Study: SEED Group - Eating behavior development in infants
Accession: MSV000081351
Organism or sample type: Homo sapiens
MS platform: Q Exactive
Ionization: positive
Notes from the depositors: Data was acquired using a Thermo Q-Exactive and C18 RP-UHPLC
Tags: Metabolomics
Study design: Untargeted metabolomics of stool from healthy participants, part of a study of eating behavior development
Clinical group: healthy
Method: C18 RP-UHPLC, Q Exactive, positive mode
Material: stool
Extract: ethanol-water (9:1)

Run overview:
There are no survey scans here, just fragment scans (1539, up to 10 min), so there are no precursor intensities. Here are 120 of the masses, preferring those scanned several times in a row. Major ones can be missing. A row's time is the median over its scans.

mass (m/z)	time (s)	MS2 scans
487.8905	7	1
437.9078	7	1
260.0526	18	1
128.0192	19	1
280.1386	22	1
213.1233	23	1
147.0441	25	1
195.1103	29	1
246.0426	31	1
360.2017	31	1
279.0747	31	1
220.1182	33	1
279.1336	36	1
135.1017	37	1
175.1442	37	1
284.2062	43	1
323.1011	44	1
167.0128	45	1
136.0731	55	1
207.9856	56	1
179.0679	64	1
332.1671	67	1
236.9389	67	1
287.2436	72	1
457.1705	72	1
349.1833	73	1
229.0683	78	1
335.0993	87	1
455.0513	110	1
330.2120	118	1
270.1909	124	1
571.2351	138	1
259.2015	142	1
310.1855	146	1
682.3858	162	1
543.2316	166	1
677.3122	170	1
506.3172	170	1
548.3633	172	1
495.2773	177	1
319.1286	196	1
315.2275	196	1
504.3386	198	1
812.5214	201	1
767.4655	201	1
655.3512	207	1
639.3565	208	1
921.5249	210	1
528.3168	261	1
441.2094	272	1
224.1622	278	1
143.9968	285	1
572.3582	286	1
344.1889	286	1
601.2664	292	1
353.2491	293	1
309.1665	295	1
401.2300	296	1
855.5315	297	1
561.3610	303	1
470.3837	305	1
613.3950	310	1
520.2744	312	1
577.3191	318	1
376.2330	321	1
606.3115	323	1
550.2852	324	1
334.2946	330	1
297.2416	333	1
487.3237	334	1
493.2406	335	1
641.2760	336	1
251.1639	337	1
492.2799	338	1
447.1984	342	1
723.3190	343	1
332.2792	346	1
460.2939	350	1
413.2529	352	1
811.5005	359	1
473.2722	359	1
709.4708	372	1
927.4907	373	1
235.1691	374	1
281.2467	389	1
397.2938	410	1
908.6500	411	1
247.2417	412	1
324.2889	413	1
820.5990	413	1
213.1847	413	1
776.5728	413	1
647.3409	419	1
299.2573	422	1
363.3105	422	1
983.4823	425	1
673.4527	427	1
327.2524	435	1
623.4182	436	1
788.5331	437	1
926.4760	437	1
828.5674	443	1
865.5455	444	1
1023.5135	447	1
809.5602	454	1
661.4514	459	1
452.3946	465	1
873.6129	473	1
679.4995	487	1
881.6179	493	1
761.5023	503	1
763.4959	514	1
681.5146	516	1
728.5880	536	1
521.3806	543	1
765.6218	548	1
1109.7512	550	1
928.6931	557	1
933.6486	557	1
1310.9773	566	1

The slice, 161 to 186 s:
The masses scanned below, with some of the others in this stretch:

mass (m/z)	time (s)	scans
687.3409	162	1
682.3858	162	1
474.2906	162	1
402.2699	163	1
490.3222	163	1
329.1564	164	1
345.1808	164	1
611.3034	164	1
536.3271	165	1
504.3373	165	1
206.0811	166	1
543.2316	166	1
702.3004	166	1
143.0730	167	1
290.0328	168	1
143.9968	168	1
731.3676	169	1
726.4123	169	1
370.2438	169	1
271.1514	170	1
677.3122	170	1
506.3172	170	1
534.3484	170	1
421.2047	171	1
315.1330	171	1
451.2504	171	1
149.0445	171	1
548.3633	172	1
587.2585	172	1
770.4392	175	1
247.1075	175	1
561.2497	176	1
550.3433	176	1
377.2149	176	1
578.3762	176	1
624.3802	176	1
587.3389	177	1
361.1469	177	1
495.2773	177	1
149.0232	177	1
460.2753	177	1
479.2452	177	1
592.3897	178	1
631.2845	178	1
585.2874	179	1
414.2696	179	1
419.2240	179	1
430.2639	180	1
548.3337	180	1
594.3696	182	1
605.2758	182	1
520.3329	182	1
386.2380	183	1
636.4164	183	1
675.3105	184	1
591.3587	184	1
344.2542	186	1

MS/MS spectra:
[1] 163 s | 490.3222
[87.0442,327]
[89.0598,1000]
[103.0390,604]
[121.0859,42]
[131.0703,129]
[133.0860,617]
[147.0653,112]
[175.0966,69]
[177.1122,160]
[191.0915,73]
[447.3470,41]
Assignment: Tentatively COCCOCCOCCOCCOCCOCCOCCOCCOCCOCCO (C21H44O11, [M+NH4]+). (p = 0.53).
Assigned peaks:
  191.0915 C8H15O5+
  177.1122 C8H17O4+
  175.0966 C8H15O4+
  147.0653 C6H11O4+
  131.0703 C6H11O3+
  121.0859 C5H13O3+
  103.0390 C4H7O3+
  89.0598 C4H9O2+
  87.0442 C4H7O2+
Chance of each structure for C21H44O11 [M+NH4]+:
  0.53 COCCOCCOCCOCCOCCOCCOCCOCCOCCOCCO
  0.47 other

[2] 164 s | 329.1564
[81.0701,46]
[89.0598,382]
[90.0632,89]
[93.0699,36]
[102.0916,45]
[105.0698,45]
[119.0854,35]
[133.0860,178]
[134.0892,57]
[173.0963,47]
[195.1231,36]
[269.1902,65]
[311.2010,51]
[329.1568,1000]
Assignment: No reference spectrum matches. No confident formula. By mass alone: 119.0854 C9H11+, 105.0698 C8H9+, 102.0916 C5H12NO+, 93.0699 C7H9+, 89.0598 C4H9O2+, 81.0701 C6H9+.

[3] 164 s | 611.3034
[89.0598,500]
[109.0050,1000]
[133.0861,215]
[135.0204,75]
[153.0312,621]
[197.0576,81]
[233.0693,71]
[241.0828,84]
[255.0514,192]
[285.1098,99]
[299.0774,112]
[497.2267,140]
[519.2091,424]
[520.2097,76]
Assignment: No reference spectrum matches. No confident formula. By mass alone: 89.0598 C4H9O2+.

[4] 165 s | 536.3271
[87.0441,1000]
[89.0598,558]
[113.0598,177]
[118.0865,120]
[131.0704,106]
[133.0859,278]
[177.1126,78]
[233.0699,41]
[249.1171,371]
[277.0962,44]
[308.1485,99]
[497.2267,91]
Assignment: C22H50NO13+; most likely C22H46O13 as [M+NH4]+. No structure assigned. (p = 0.80).
Assigned peaks:
  177.1126 C8H17O4+
  131.0704 C6H11O3+
  113.0598 C6H9O2+
  89.0598 C4H9O2+
  87.0441 C4H7O2+

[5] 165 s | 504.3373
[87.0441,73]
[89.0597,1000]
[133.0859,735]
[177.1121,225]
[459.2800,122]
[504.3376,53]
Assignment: Tentatively CCOCCOCCOCCOCCOCCOCCOCCOCCOCCOCCO (C22H46O11, [M+NH4]+). (p = 0.64).
Assigned peaks:
  504.3376 precursor
  459.2800 C20H43O11+ (loss of C2H7N)
  177.1121 C8H17O4+
  89.0597 C4H9O2+
  87.0441 C4H7O2+
Chance of each structure for C22H46O11 [M+NH4]+:
  0.64 CCOCCOCCOCCOCCOCCOCCOCCOCCOCCOCCO
  0.03 OCCOCCOCCOCCOCCCCOCCOCCOCCOCCOCCO
  0.33 other

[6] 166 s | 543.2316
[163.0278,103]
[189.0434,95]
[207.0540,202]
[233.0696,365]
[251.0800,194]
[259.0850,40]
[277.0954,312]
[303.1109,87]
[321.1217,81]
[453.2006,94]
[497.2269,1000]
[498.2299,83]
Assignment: Ion formula probably C26H36N2NaO9+. Another ion of the same compound would help confirm this. (p = 0.64).
Assigned peaks:
  497.2269 C25H34N2NaO7+ (loss of CH2O2)
  321.1217 C17H18N2NaO3+
  303.1109 C17H16N2NaO2+
  277.0954 C15H14N2NaO2+
  259.0850 C15H12N2NaO+
  251.0800 C13H12N2NaO2+
  233.0696 C13H10N2NaO+
  189.0434 C11H6N2Na+

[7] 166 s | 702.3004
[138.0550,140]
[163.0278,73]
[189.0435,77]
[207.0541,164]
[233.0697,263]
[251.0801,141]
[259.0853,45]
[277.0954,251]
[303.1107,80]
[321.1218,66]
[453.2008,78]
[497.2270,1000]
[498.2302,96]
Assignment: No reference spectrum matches. Tentative formulas, best first: C29H54NO14P2+ 0.14. By mass alone: 138.0550 C7H8NO2+.

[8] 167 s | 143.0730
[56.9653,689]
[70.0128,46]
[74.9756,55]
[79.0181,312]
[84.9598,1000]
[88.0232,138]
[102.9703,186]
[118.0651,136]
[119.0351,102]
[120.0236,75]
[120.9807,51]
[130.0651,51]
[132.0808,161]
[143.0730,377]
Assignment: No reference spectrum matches. No confident formula. By mass alone: 130.0651 C9H8N+.

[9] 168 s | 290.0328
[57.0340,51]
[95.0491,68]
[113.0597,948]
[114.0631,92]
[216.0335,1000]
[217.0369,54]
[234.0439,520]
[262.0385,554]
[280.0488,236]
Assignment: Likely calcium adduct ion: CaC12H12NO5+. (p = 0.55)

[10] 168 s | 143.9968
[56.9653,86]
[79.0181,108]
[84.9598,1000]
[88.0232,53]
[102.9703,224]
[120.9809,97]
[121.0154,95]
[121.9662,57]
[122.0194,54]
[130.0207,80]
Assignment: Reads as inorganic or metal-containing ion. (p = 0.80)

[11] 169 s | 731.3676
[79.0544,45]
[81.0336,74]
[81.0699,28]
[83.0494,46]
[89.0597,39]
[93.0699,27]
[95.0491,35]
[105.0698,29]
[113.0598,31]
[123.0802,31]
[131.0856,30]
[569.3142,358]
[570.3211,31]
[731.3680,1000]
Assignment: C30H60NaO18+; most likely C30H60O18 as [M+Na]+. No structure assigned. This scan alone may not settle the call. (p = 0.71).
Assigned peaks:
  731.3680 precursor
  569.3142 C24H50NaO13+
  131.0856 C10H11+
  123.0802 C8H11O+
  113.0598 C6H9O2+
  105.0698 C8H9+
  95.0491 C6H7O+
  93.0699 C7H9+
  89.0597 C4H9O2+
  83.0494 C5H7O+
  81.0699 C6H9+
  81.0336 C5H5O+
  79.0544 C6H7+
Chance of each structure for C30H60O18 [M+Na]+:
  0.10 OCCOCCOCCOCCOCCOCCOCCOCCOCCOCCOCCOCCOC1OC(CO)C(O)C(O)C1O (in silico)
  0.90 other

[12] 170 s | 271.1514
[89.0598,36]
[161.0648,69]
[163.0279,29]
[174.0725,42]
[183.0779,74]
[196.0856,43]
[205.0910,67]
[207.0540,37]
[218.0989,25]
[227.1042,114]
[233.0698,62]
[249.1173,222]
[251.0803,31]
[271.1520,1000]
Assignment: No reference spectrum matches. No confident formula. By mass alone: 89.0598 C4H9O2+.

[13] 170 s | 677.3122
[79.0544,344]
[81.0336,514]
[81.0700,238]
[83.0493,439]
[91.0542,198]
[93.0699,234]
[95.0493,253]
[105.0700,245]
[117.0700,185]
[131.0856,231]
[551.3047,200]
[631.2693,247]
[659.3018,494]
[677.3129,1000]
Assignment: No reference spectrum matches. Tentative formulas, best first: C30H49N2O15+ 0.43. Neutral losses: H2O to 659.3018, C2H6O to 631.2693. By mass alone: 131.0856 C10H11+, 117.0700 C9H9+, 105.0700 C8H9+, 95.0493 C6H7O+, 93.0699 C7H9+, 91.0542 C7H7+, 83.0493 C5H7O+, 81.0700 C6H9+, 81.0336 C5H5O+, 79.0544 C6H7+.

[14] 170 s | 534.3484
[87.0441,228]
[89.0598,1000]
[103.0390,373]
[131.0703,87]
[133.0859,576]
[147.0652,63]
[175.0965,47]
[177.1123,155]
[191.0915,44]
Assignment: C23H52NO12+; most likely C23H48O12 as [M+NH4]+. No structure assigned. (p = 0.93).
Assigned peaks:
  191.0915 C8H15O5+
  177.1123 C8H17O4+
  175.0965 C8H15O4+
  147.0652 C6H11O4+
  131.0703 C6H11O3+
  103.0390 C4H7O3+
  89.0598 C4H9O2+
  87.0441 C4H7O2+
Chance of each structure for C23H48O12 [M+NH4]+:
  0.43 COCCOCCOCCOCCOCCOCCOCCOCCOCCOCCOCCO
  0.04 CC(O)COCCOCCOCCOCCOCCOCCOCCOCCOCCOCCO
  0.53 other

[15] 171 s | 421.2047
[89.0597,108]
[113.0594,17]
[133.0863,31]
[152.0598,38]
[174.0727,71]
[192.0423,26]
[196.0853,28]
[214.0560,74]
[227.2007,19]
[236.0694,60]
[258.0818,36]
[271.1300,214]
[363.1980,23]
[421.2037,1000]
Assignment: C17H34NaO10+; most likely C17H34O10 as [M+Na]+. No structure assigned. Another ion of the same compound would help confirm this. (p = 0.86).
Assigned peaks:
  421.2037 precursor
  363.1980 C15H32NaO8+ (loss of C2H2O2)
  227.2007 C14H27O2+
  192.0423 C10H8O4+•
  113.0594 C6H9O2+
  89.0597 C4H9O2+

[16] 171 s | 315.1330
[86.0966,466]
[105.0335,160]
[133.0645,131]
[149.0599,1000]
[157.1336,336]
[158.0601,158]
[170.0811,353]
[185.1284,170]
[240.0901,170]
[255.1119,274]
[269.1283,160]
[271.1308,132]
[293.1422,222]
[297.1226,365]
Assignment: C17H19N2O4+; most likely C17H18N2O4 as [M+H]+. No structure assigned. This scan alone may not settle the call. (p = 0.71).
Assigned peaks:
  297.1226 C17H17N2O3+ (loss of H2O)
  269.1283 C16H17N2O2+ (loss of CH2O2)
  255.1119 C15H15N2O2+ (loss of C2H4O2)
  240.0901 C14H12N2O2+•
  170.0811 C8H12NO3+
  158.0601 C10H8NO+
  149.0599 C9H9O2+
  133.0645 C9H9O+
  105.0335 C7H5O+
  86.0966 C5H12N+

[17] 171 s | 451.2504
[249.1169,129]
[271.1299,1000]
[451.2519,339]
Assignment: Ion formula probably C19H40NaO10+. Another ion of the same compound would help confirm this. Much of the strong signal is not assigned to this ion.

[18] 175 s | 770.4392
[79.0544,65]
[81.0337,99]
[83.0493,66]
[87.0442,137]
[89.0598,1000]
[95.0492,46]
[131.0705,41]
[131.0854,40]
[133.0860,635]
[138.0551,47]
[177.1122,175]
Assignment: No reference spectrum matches. No confident formula. By mass alone: 89.0598 C4H9O2+, 87.0442 C4H7O2+, 83.0493 C5H7O+, 81.0337 C5H5O+, 79.0544 C6H7+.

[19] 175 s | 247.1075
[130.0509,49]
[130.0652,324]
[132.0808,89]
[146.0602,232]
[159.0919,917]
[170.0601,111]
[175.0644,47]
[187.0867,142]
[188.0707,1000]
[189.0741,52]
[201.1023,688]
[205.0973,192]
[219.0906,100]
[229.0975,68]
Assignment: Putatively N-Acetyltryptophan (C13H14N2O3, [M+H]+): CC(=O)NC(Cc1c[nH]c2ccccc12)C(=O)O.
Assigned peaks:
  229.0975 C13H13N2O2+ (loss of H2O)
  205.0973 C11H13N2O2+ (loss of C2H2O)
  201.1023 C12H13N2O+ (loss of CH2O2)
  188.0707 C11H10NO2+ from *C(Cc1c[nH]c2ccccc12)C(=O)O
  187.0867 C11H11N2O+ (loss of C2H4O2)
  170.0601 C11H8NO+ (loss of C2H7NO2)
  159.0919 C10H11N2+ tryptophan immonium
  146.0602 C9H8NO+
  132.0808 C9H10N+ from *Cc1c[nH]c2ccccc12
  130.0652 C9H8N+ indolylmethyl (quinolinium)

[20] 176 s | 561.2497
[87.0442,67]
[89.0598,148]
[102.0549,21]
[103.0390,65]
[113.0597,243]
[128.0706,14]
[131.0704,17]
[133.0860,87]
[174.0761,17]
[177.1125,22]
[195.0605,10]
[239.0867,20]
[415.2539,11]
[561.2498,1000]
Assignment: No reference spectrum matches. Tentative formulas, best first: C21H41N2O15+ 0.79. Assuming C21H41N2O15+: assigned product ions: 415.2539 C18H39O10+, 239.0867 C7H15N2O7+, 195.0605 C5H11N2O6+, 177.1125 C8H17O4+, 174.0761 C7H12NO4+, 131.0704 C6H11O3+, 128.0706 C6H10NO2+, 113.0597 C6H9O2+, 103.0390 C4H7O3+, 102.0549 C4H8NO2+, 89.0598 C4H9O2+, 87.0442 C4H7O2+.

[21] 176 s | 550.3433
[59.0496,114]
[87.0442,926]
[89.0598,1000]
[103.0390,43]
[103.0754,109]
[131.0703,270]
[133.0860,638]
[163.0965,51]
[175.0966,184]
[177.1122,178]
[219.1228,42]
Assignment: C23H52NO13+; most likely C23H48O13 as [M+NH4]+. No structure assigned. (p = 0.88).
Assigned peaks:
  219.1228 C10H19O5+
  177.1122 C8H17O4+
  175.0966 C8H15O4+
  163.0965 C7H15O4+
  131.0703 C6H11O3+
  103.0754 C5H11O2+
  103.0390 C4H7O3+
  89.0598 C4H9O2+
  87.0442 C4H7O2+
  59.0496 C3H7O+

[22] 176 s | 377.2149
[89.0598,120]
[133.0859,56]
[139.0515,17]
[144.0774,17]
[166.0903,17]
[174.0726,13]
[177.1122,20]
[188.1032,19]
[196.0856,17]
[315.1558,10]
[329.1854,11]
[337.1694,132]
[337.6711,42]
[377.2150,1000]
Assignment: Composition C16H34NaO8+; not identified further. Another ion of the same compound would help confirm this. (p = 0.90).
Assigned peaks:
  377.2150 precursor
  177.1122 C8H17O4+
  89.0598 C4H9O2+

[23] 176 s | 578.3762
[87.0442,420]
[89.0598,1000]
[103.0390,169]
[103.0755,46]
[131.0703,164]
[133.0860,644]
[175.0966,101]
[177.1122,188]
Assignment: C25H56NO13+; most likely C25H52O13 as [M+NH4]+. No structure assigned. (p = 0.94). Class: Organooxygen compounds.
Assigned peaks:
  177.1122 C8H17O4+
  175.0966 C8H15O4+
  131.0703 C6H11O3+
  103.0755 C5H11O2+
  103.0390 C4H7O3+
  89.0598 C4H9O2+
  87.0442 C4H7O2+
Chance of each structure for C25H52O13 [M+NH4]+:
  0.41 COCCOCCOCCOCCOCCOCCOCCOCCOCCOCCOCCOCCO
  0.59 other

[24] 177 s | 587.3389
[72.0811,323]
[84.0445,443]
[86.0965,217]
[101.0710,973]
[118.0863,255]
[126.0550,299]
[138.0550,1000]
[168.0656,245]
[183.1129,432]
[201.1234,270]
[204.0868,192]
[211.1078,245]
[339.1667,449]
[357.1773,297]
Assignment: C26H47N6O9+; most likely C26H46N6O9 as [M+H]+. No structure assigned. (p = 0.90).
Assigned peaks:
  357.1773 C15H25N4O6+
  339.1667 C15H23N4O5+
  211.1078 C10H15N2O3+
  204.0868 C8H14NO5+
  201.1234 C9H17N2O3+
  183.1129 C9H15N2O2+
  168.0656 C8H10NO3+
  138.0550 C7H8NO2+
  126.0550 C6H8NO2+
  118.0863 C5H12NO2+
  101.0710 C4H9N2O+
  86.0965 C5H12N+
  84.0445 C4H6NO+
  72.0811 C4H10N+

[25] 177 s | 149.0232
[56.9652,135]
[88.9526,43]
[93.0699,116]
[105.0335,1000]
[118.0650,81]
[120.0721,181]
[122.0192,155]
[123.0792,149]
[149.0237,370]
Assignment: Composition C8H5O3+; not identified further. (p = 0.91).
Assigned peaks:
  149.0237 precursor
  105.0335 C7H5O+ (loss of CO2)

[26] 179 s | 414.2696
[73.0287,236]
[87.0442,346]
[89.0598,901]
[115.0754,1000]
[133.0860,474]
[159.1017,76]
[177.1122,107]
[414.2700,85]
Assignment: C18H40NO9+; most likely C18H36O9 as [M+NH4]+. No structure assigned. (p = 0.96).
Assigned peaks:
  414.2700 precursor
  177.1122 C8H17O4+
  159.1017 C8H15O3+
  115.0754 C6H11O2+
  89.0598 C4H9O2+
  87.0442 C4H7O2+
  73.0287 C3H5O2+
Chance of each structure for C18H36O9 [M+NH4]+:
  0.46 C=COCCOCCOCCOCCOCCOCCOCCOCCO
  0.05 CCCC(=O)OCCOCCOCCOCCOCCOCCOCCO
  0.03 1,4,7,10,13,16,19,22,25-nonaoxacycloheptacosane, C1COCCOCCOCCOCCOCCOCCOCCOCCO1
  0.46 other

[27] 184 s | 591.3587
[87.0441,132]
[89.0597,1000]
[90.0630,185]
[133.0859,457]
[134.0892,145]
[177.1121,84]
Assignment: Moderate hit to HO-PEG13-OH, OCCOCCOCCOCCOCCOCCOCCOCCOCCOCCOCCOCCOCCO; C26H54O14 as [M+H]+. The formula is firmer than the structure.
Assigned peaks:
  177.1121 C8H17O4+
  89.0597 C4H9O2+
  87.0441 C4H7O2+

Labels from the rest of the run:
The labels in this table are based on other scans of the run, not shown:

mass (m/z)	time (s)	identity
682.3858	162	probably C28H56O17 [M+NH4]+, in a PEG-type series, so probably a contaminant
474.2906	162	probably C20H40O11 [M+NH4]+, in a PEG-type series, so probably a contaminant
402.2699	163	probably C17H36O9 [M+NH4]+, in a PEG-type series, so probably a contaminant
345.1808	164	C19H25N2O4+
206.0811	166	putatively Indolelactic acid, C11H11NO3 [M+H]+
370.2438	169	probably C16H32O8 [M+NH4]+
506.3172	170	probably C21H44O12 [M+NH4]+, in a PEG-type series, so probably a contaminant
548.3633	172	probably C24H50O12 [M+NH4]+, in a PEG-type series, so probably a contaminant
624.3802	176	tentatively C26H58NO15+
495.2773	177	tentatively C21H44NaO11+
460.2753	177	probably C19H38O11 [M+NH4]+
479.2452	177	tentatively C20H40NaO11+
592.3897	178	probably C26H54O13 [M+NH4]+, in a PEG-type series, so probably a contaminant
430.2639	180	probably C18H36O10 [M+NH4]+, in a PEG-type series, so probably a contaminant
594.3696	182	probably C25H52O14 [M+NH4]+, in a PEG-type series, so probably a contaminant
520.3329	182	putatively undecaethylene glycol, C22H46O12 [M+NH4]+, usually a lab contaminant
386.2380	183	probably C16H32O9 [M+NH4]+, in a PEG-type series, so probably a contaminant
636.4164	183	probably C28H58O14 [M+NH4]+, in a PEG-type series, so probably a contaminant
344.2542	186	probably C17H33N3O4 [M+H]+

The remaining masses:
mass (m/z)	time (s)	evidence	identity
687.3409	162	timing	probably [M+Na]+ of the molecule that gives 682.3858 (C28H56O17), in a PEG-type series, so probably a contaminant
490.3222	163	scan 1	tentatively COCCOCCOCCOCCOCCOCCOCCOCCOCCOCCO, C21H44O11 [M+NH4]+, usually a lab contaminant
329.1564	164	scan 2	not assigned
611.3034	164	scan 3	not assigned
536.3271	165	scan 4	probably C22H46O13 [M+NH4]+
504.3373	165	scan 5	tentatively CCOCCOCCOCCOCCOCCOCCOCCOCCOCCOCCO, C22H46O11 [M+NH4]+, usually a lab contaminant
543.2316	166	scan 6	tentatively C26H36N2NaO9+
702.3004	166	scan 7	not assigned
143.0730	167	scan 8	not assigned
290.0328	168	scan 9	probably a calcium adduct ion
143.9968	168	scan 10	probably an inorganic or metal-containing ion
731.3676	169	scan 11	probably C30H60O18 [M+Na]+, in a PEG-type series, so probably a contaminant
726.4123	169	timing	probably [M+NH4]+ of the molecule that gives 731.3676 (C30H60O18), in a PEG-type series, so probably a contaminant
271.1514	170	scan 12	not assigned
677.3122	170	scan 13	not assigned
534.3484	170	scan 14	probably C23H48O12 [M+NH4]+, in a PEG-type series, so probably a contaminant
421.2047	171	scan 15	probably C17H34O10 [M+Na]+
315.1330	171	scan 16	probably C17H18N2O4 [M+H]+
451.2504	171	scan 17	tentatively C19H40NaO10+ (the spectrum may be mixed)
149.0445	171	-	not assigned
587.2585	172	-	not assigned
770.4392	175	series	probably an ethoxylated polymer, one of a series 44.026 Da apart in neutral mass
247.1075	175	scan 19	putatively N-Acetyltryptophan, C13H14N2O3 [M+H]+
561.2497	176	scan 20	not assigned
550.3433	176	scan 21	probably C23H48O13 [M+NH4]+, in a PEG-type series, so probably a contaminant
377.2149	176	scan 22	probably C16H34NaO8+
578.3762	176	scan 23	probably C25H52O13 [M+NH4]+, in a PEG-type series, so probably a contaminant
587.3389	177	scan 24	probably C26H46N6O9 [M+H]+
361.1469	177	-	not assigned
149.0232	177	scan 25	C8H5O3+
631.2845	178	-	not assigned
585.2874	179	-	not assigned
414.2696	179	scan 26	probably C18H36O9 [M+NH4]+
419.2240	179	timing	probably [M+Na]+ of the molecule that gives 414.2696 (C18H36O9)
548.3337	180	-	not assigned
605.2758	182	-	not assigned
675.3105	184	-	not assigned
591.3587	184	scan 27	tentatively HO-PEG13-OH or an isomer, C26H54O14 [M+H]+, usually a lab contaminant

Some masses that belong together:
- At 162 s, 2 masses probably come from one molecule, C28H56O17, in a PEG-type series, so probably a contaminant: 682.3858 [M+NH4]+ and 687.3409 [M+Na]+.
- At 169 s, 2 masses probably come from one molecule, C30H60O18, in a PEG-type series, so probably a contaminant: 731.3676 [M+Na]+ and 726.4123 [M+NH4]+.
- At 179 s, 2 masses probably come from one molecule, C18H36O9: 414.2696 [M+NH4]+ and 419.2240 [M+Na]+.